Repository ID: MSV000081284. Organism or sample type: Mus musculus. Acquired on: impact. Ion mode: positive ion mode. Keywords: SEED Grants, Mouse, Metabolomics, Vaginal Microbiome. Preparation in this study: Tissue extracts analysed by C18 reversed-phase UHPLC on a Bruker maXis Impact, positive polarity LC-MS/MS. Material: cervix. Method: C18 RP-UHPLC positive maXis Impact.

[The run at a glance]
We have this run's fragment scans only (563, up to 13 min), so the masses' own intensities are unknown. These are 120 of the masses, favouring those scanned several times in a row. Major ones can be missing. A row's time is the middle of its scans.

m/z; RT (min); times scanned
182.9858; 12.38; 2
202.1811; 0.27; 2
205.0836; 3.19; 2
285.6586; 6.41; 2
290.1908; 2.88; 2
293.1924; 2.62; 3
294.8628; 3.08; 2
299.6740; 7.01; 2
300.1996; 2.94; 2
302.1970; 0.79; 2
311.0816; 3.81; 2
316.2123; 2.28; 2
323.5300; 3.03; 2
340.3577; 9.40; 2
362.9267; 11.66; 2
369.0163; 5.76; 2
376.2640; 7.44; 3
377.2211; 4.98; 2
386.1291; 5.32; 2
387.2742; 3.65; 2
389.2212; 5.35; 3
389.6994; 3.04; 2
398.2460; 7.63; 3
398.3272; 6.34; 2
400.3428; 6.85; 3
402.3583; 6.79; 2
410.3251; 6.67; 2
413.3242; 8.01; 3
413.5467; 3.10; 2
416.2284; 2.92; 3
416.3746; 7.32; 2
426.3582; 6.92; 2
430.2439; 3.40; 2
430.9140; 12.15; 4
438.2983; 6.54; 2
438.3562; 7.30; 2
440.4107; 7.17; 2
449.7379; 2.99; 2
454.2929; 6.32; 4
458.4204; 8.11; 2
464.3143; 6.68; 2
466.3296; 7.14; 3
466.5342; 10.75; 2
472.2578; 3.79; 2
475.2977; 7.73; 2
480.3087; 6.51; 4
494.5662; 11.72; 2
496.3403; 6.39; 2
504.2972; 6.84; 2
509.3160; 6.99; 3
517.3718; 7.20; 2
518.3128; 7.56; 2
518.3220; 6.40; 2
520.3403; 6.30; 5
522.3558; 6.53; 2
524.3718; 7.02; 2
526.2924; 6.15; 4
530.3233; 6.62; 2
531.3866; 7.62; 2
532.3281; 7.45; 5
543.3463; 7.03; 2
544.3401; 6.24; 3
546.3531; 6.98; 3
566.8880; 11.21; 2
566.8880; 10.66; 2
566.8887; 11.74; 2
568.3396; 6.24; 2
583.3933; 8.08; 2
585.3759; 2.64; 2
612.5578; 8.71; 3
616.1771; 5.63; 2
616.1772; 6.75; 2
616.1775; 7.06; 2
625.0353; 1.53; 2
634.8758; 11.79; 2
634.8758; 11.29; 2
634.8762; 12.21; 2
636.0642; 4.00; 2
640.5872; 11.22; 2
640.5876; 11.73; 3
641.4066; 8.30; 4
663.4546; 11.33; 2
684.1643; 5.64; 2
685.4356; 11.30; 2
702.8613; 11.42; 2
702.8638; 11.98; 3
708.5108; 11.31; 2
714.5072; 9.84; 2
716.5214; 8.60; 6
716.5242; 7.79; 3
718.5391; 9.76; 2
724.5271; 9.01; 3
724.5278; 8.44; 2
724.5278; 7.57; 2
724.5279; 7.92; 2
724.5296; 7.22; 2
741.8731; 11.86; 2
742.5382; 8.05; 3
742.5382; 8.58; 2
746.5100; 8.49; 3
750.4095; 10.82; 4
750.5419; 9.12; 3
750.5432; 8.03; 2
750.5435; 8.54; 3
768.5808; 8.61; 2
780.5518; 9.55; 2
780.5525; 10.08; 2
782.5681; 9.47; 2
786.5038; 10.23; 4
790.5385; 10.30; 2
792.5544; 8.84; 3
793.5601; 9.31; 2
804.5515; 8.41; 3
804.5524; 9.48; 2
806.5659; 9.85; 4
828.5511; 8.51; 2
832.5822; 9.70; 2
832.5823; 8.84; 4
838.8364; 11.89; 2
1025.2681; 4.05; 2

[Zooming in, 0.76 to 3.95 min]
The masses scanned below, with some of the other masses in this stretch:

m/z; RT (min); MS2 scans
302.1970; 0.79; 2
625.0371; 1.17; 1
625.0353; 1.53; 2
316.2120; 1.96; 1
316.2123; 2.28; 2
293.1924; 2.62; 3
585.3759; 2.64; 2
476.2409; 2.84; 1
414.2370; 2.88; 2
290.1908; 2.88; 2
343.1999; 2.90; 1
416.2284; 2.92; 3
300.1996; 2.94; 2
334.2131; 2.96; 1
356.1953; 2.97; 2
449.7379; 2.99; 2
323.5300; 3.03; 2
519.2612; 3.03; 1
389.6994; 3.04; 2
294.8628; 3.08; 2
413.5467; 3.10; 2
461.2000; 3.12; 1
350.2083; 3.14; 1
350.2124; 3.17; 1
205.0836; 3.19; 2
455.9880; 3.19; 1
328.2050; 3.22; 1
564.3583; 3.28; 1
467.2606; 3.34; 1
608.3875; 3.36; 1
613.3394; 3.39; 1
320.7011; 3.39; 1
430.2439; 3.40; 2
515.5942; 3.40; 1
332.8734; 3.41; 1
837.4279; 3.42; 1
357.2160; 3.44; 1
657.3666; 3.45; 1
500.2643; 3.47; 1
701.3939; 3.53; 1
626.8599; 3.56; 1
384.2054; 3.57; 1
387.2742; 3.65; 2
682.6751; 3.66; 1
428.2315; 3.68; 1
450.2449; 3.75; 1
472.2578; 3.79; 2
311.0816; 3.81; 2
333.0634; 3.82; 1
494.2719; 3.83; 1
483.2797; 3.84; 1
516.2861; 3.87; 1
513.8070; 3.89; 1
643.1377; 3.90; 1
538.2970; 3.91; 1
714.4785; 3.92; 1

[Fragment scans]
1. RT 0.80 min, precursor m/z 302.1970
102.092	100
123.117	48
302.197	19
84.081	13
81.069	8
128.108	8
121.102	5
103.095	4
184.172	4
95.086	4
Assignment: Tentatively CC1(C)CC(OC(=O)CCC(=O)O)CC(C)(C)N1CCO (C15H27NO5, [M+H]+). (p = 0.65).
Assigned peaks: 302.197: C15H28NO5+ precursor; 128.108: C7H14NO+; 123.117: C9H15+; 121.102: C9H13+; 102.092: C5H12NO+; 84.081: C5H10N+; 81.069: C6H9+
Chance of each structure for C15H27NO5 [M+H]+: 0.65 CC1(C)CC(OC(=O)CCC(=O)O)CC(C)(C)N1CCO; 0.05 CC1(C)CC(O)CC(C)(C)N1CCOC(=O)CCC(=O)O; 0.04 CCON1C(C)(C)CC(OC(=O)CCC(=O)O)CC1(C)C; 0.03 CC(O)N1C(C)(C)CC(OC(=O)CCC(=O)O)CC1(C)C; 0.23 none of these

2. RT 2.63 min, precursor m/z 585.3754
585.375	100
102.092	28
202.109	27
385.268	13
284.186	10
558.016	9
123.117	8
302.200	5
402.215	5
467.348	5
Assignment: C30H53N2O9+; most likely C30H52N2O9 as [M+H]+. No structure assigned. (p = 0.73).
Assigned peaks: 585.375: C30H53N2O9+ precursor; 402.215: C19H32NO8+; 302.200: C18H26N2O2+•; 284.186: C15H26NO4+; 202.109: C9H16NO4+; 123.117: C9H15+; 102.092: C5H12NO+

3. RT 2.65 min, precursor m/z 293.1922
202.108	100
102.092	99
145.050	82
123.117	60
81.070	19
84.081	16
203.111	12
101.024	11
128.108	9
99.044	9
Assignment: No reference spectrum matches. No confident formula. By mass alone: 128.108 C7H14NO+, 123.117 C9H15+, 84.081 C5H10N+, 81.070 C6H9+. Possible markers: 84.081 (lysine or pipecolate immonium).

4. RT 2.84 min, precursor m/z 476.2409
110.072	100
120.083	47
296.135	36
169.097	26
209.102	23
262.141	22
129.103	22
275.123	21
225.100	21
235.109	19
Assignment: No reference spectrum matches. No confident formula. By mass alone: 129.103 C6H13N2O+, 110.072 C5H8N3+. Possible markers: 110.072 (histidine immonium).

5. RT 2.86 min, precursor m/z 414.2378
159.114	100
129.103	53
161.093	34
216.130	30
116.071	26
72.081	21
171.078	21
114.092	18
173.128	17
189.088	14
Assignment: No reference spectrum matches. No confident formula. By mass alone: 171.078 C7H11N2O3+, 161.093 C6H13N2O3+, 159.114 C7H15N2O2+, 116.071 C5H10NO2+, 114.092 C6H12NO+, 72.081 C4H10N+.

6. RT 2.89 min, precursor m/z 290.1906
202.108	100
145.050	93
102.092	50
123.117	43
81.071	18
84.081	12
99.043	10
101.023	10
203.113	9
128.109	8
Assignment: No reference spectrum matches. No confident formula. By mass alone: 123.117 C9H15+, 84.081 C5H10N+, 81.071 C6H9+.

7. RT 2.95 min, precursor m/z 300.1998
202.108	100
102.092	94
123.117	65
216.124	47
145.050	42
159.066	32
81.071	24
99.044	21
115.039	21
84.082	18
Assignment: Probably not a sample metabolite as such: magnesium adduct ion, MgC12H31NO4Na+. (p = 0.56)

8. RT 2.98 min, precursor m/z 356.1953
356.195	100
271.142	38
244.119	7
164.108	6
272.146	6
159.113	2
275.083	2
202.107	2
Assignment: C18H27N3NaO3+; most likely C18H27N3O3 as [M+Na]+. No structure assigned. Another ion of the same compound would help confirm this. (p = 0.85).
Assigned peaks: 356.195: C18H27N3NaO3+ precursor; 271.142: C14H20N2NaO2+ (C4H7NO lost); 244.119: C12H17N2NaO2+•; 164.108: C10H14NO+; 159.113: C7H15N2O2+

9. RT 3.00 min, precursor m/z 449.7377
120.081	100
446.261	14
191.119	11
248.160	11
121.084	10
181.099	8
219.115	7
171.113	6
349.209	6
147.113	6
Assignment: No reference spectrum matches. No confident formula. By mass alone: 147.113 C6H15N2O2+, 120.081 C8H10N+. Possible markers: 120.081 (phenylalanine immonium).

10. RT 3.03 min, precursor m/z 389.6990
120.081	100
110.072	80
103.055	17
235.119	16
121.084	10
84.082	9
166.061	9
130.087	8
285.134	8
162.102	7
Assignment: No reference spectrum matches. No confident formula. By mass alone: 130.087 C6H12NO2+, 120.081 C8H10N+, 110.072 C5H8N3+, 103.055 C8H7+, 84.082 C5H10N+. Possible markers: 120.081 (phenylalanine immonium), 110.072 (histidine immonium).

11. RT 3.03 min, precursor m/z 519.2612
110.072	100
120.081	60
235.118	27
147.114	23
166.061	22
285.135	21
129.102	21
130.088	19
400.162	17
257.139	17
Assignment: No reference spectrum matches. No confident formula. By mass alone: 147.114 C6H15N2O2+, 130.088 C6H12NO2+, 120.081 C8H10N+, 110.072 C5H8N3+. Possible markers: 120.081 (phenylalanine immonium), 110.072 (histidine immonium).

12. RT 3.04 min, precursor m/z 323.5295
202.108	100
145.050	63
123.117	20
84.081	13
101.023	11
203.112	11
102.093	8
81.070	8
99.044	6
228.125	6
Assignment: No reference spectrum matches. No confident formula. By mass alone: 123.117 C9H15+, 101.023 C4H5O3+, 84.081 C5H10N+, 81.070 C6H9+.

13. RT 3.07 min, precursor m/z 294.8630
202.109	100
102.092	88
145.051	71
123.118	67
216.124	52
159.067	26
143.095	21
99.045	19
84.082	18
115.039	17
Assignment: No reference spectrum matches. No confident formula.

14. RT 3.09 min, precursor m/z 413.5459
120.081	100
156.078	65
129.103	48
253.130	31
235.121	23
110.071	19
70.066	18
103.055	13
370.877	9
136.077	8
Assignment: Reads as inorganic or metal-containing ion. A better scan would help confirm this. (p = 0.78)

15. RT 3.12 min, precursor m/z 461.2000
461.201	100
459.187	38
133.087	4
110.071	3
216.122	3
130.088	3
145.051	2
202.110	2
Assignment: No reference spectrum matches. Tentative formulas, best first: C17H29N6O9+, score 0.21. By mass alone: 133.087 C6H13O3+, 130.088 C6H12NO2+, 110.071 C5H8N3+.

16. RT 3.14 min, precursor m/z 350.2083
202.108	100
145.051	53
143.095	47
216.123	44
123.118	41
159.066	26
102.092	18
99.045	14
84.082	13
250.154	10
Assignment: C18H28N3O4+; most likely C18H27N3O4 as [M+H]+. No structure assigned. A better scan would help confirm this. (p = 0.72).
Assigned peaks: 202.108: C9H16NO4+; 159.066: C7H11O4+; 145.051: C6H9O4+; 123.118: C9H15+; 102.092: C5H12NO+; 99.045: C5H7O2+; 84.082: C5H10N+
Chance of each structure for C18H27N3O4 [M+H]+: 0.06 Leu-Ala-Phe, CC(C)CC(N)C(=O)NC(C)C(=O)NC(Cc1ccccc1)C(=O)O; 0.06 Phe-Ala-Ile, CCC(C)C(NC(=O)C(C)NC(=O)C(N)Cc1ccccc1)C(=O)O; 0.04 Phe-Ile-Ala, CCC(C)C(NC(=O)C(N)Cc1ccccc1)C(=O)NC(C)C(=O)O; 0.04 Ala-Phe-Leu, CC(C)CC(NC(=O)C(Cc1ccccc1)NC(=O)C(C)N)C(=O)O; 0.04 Phe-Leu-Ala, CC(C)CC(NC(=O)C(N)Cc1ccccc1)C(=O)NC(C)C(=O)O; 0.76 none of these

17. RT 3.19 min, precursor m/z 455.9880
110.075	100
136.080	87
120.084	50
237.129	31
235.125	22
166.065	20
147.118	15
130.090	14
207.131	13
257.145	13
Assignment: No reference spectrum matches. No confident formula. By mass alone: 147.118 C11H15+.

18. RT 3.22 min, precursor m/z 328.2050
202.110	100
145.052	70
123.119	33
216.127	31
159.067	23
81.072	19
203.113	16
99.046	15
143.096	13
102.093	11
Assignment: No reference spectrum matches. No confident formula.

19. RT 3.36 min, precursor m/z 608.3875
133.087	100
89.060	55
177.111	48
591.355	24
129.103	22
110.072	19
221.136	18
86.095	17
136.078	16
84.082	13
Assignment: Tentatively HO-PEG13-OH, OCCOCCOCCOCCOCCOCCOCCOCCOCCOCCOCCOCCOCCO (C26H54O14, [M+NH4]+). A better scan would help confirm this. (p = 0.66).
Assigned peaks: 133.087: C6H13O3+; 89.060: C4H9O2+
Chance of each structure for C26H54O14 [M+NH4]+: 0.66 HO-PEG13-OH, OCCOCCOCCOCCOCCOCCOCCOCCOCCOCCOCCOCCOCCO; 0.34 none of these

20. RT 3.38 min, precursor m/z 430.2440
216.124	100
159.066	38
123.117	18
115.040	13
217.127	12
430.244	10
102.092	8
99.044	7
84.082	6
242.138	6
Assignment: [M+H]+ of C21H35NO8, probably COC(=O)CCC(=O)OCCN1C(C)(C)CC(OC(=O)CCC(=O)OC)CC1(C)C. (p = 0.78). Class: Carboxylic acids and derivatives.
Assigned peaks: 430.244: C21H36NO8+ precursor; 216.124: C10H18NO4+; 159.066: C7H11O4+ from *CCOC(=O)CCC(=O)OC; 123.117: C9H15+; 115.040: C5H7O3+ from *C(=O)CCC(=O)OC; 102.092: C5H12NO+; 99.044: C5H7O2+; 84.082: C5H10N+ tetrahydropyridinium (piperidine type)
Chance of each structure for C21H35NO8 [M+H]+: 0.78 COC(=O)CCC(=O)OCCN1C(C)(C)CC(OC(=O)CCC(=O)OC)CC1(C)C; 0.22 none of these

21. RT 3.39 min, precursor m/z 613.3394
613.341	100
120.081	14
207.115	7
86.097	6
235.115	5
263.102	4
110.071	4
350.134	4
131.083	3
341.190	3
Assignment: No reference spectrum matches. No confident formula. By mass alone: 120.081 C8H10N+, 110.071 C5H8N3+, 86.097 C5H12N+. Possible markers: 120.081 (phenylalanine immonium), 110.071 (histidine immonium), 86.097 (leucine or isoleucine immonium).

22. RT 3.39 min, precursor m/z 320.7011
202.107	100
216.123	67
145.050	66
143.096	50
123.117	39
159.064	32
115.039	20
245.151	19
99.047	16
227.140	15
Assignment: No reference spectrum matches. No confident formula. By mass alone: 115.039 C5H7O3+.

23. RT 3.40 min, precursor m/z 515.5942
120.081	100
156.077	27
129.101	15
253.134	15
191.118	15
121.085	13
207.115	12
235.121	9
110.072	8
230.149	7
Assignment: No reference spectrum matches. No confident formula. By mass alone: 156.077 C6H10N3O2+.

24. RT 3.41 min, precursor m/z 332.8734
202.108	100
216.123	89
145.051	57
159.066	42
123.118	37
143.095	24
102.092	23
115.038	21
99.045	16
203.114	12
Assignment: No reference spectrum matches. No confident formula. By mass alone: 123.118 C9H15+, 102.092 C5H12NO+, 99.045 C5H7O2+.

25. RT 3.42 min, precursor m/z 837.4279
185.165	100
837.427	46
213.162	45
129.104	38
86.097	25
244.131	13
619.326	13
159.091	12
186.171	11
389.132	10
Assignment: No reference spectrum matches. No confident formula. By mass alone: 86.097 C5H12N+. Possible markers: 86.097 (leucine or isoleucine immonium).

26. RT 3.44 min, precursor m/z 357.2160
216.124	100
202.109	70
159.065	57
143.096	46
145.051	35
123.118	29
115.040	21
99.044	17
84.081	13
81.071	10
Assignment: Probably not a sample metabolite as such: magnesium adduct ion, MgC17H34N2O2Cl+. (p = 0.51)

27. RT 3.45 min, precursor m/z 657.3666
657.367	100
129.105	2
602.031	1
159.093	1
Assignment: Ion formula C28H58NaO15+; adduct and structure open. Another ion of the same compound would help confirm this.

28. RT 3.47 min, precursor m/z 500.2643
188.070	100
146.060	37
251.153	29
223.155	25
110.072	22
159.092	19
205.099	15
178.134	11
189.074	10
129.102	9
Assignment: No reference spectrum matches. No confident formula. By mass alone: 159.092 C10H11N2+, 110.072 C5H8N3+. Possible markers: 159.092 (tryptophan immonium), 110.072 (histidine immonium).

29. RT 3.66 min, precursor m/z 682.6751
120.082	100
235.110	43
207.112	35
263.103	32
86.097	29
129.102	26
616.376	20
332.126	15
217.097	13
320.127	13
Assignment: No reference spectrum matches. No confident formula. By mass alone: 120.082 C8H10N+, 86.097 C5H12N+. Possible markers: 120.082 (phenylalanine immonium), 86.097 (leucine or isoleucine immonium).

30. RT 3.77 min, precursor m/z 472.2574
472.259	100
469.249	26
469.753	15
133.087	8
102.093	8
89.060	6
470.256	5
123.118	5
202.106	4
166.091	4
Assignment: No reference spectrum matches. No confident formula. By mass alone: 133.087 C6H13O3+, 102.093 C5H12NO+, 89.060 C4H9O2+. Possible markers: 133.087 (polyethylene glycol unit), 89.060 (polyethylene glycol unit).

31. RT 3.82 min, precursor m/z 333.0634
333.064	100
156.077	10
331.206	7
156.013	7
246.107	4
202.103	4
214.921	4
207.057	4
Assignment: Tentatively Sulfadimethoxine, COc1cc(NS(=O)(=O)c2ccc(N)cc2)nc(OC)n1 (C12H14N4O4S, [M+Na]+). A better scan would help confirm this. (p = 0.61).
Assigned peaks: 333.064: C12H14N4NaO4S+ precursor; 207.057: C8H12N2NaOS+; 156.077: C6H10N3O2+; 156.013: C6H6NO2S+
Chance of each structure for C12H14N4O4S [M+Na]+: 0.61 Sulfadimethoxine, COc1cc(NS(=O)(=O)c2ccc(N)cc2)nc(OC)n1; 0.11 Sulfadoxine, COc1ncnc(NS(=O)(=O)c2ccc(N)cc2)c1OC; 0.03 sulphamoprine, COc1cc(OC)nc(NS(=O)(=O)c2ccc(N)cc2)n1; 0.25 none of these

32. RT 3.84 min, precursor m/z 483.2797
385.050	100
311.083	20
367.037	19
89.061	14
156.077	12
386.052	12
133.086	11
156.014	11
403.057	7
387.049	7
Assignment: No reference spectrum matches. No confident formula. By mass alone: 156.077 C6H10N3O2+, 89.061 C4H9O2+.

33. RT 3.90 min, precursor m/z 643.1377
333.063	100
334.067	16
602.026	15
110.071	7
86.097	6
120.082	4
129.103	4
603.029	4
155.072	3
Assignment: Appears at about the same time as scan 31, and together they fit one molecule, C12H14N4O4S, as [M+Na]+ there and [2M+Na]+ here. The ion is then C24H28N8NaO8S2+.
Assigned peaks: 129.103: C6H13N2O+; 120.082: C8H10N+; 86.097: C5H12N+

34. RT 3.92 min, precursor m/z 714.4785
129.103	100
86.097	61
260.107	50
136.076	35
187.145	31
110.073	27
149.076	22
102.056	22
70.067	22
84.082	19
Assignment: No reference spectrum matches. No confident formula. By mass alone: 136.076 C8H10NO+, 129.103 C6H13N2O+, 102.056 C4H8NO2+, 86.097 C5H12N+, 84.082 C5H10N+. Possible markers: 136.076 (tyrosine immonium), 86.097 (leucine or isoleucine immonium), 84.082 (lysine or pipecolate immonium).

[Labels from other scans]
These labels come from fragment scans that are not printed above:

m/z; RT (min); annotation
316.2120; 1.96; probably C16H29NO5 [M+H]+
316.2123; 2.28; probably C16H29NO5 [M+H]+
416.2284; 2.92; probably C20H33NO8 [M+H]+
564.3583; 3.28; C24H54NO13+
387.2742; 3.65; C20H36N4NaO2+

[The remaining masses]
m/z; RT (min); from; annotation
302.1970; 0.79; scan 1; tentatively CC1(C)CC(OC(=O)CCC(=O)O)CC(C)(C)N1CCO, C15H27NO5 [M+H]+, usually a lab contaminant
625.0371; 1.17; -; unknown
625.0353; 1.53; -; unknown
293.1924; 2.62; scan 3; unknown
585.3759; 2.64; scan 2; probably C30H52N2O9 [M+H]+
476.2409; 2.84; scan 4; unknown
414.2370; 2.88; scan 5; unknown
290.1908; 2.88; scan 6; unknown
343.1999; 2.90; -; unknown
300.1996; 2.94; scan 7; probably a magnesium adduct ion
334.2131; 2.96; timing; probably [M+H]+ of the molecule that gives 356.1953 (C18H27N3O3)
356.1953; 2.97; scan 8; probably C18H27N3O3 [M+Na]+
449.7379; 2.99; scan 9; unknown
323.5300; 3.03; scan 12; unknown
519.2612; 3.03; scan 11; unknown
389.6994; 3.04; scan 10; unknown
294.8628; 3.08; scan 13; unknown
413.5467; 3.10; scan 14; probably an inorganic or metal-containing ion
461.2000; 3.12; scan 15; unknown
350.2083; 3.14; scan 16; probably C18H27N3O4 [M+H]+
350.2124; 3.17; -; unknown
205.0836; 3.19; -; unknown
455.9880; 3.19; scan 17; unknown
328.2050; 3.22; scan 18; unknown
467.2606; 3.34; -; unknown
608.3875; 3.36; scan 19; tentatively HO-PEG13-OH, C26H54O14 [M+NH4]+, usually a lab contaminant
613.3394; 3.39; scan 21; unknown
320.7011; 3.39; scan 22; unknown
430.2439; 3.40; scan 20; likely COC(=O)CCC(=O)OCCN1C(C)(C)CC(OC(=O)CCC(=O)OC)CC1(C)C, C21H35NO8 [M+H]+, usually a lab contaminant
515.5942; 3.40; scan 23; unknown
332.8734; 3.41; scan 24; unknown
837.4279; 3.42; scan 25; unknown
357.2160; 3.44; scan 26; probably a magnesium adduct ion
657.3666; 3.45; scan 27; probably C28H58NaO15+
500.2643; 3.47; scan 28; unknown
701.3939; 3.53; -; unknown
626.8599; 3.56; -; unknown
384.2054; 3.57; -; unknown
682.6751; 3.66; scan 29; unknown
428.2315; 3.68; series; likely an ethoxylated polymer, in a series 44.026 Da apart in neutral mass
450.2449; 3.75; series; likely an ethoxylated polymer, in a series 44.026 Da apart in neutral mass
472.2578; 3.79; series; likely an ethoxylated polymer, in a series 44.026 Da apart in neutral mass
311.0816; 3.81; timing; probably [M+H]+ of the molecule that gives 333.0634 (tentatively Sulfadimethoxine), often an added standard
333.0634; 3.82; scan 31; tentatively Sulfadimethoxine, C12H14N4O4S [M+Na]+, often an added standard
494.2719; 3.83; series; likely an ethoxylated polymer, in a series 44.026 Da apart in neutral mass
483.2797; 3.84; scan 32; unknown
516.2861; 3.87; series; likely an ethoxylated polymer, in a series 44.026 Da apart in neutral mass
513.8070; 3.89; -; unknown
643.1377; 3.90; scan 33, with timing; probably [2M+Na]+ of the molecule that gives 333.0634 (tentatively Sulfadimethoxine), often an added standard
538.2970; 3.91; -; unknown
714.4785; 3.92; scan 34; unknown

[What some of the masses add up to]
- At 2.97 min, 2 masses probably come from one molecule, C18H27N3O3: 356.1953 [M+Na]+ and 334.2131 [M+H]+.
- At 3.82 min, 3 masses probably come from one molecule, tentatively Sulfadimethoxine (C12H14N4O4S), often an added standard: 333.0634 [M+Na]+, 311.0816 [M+H]+ and 643.1377 [2M+Na]+.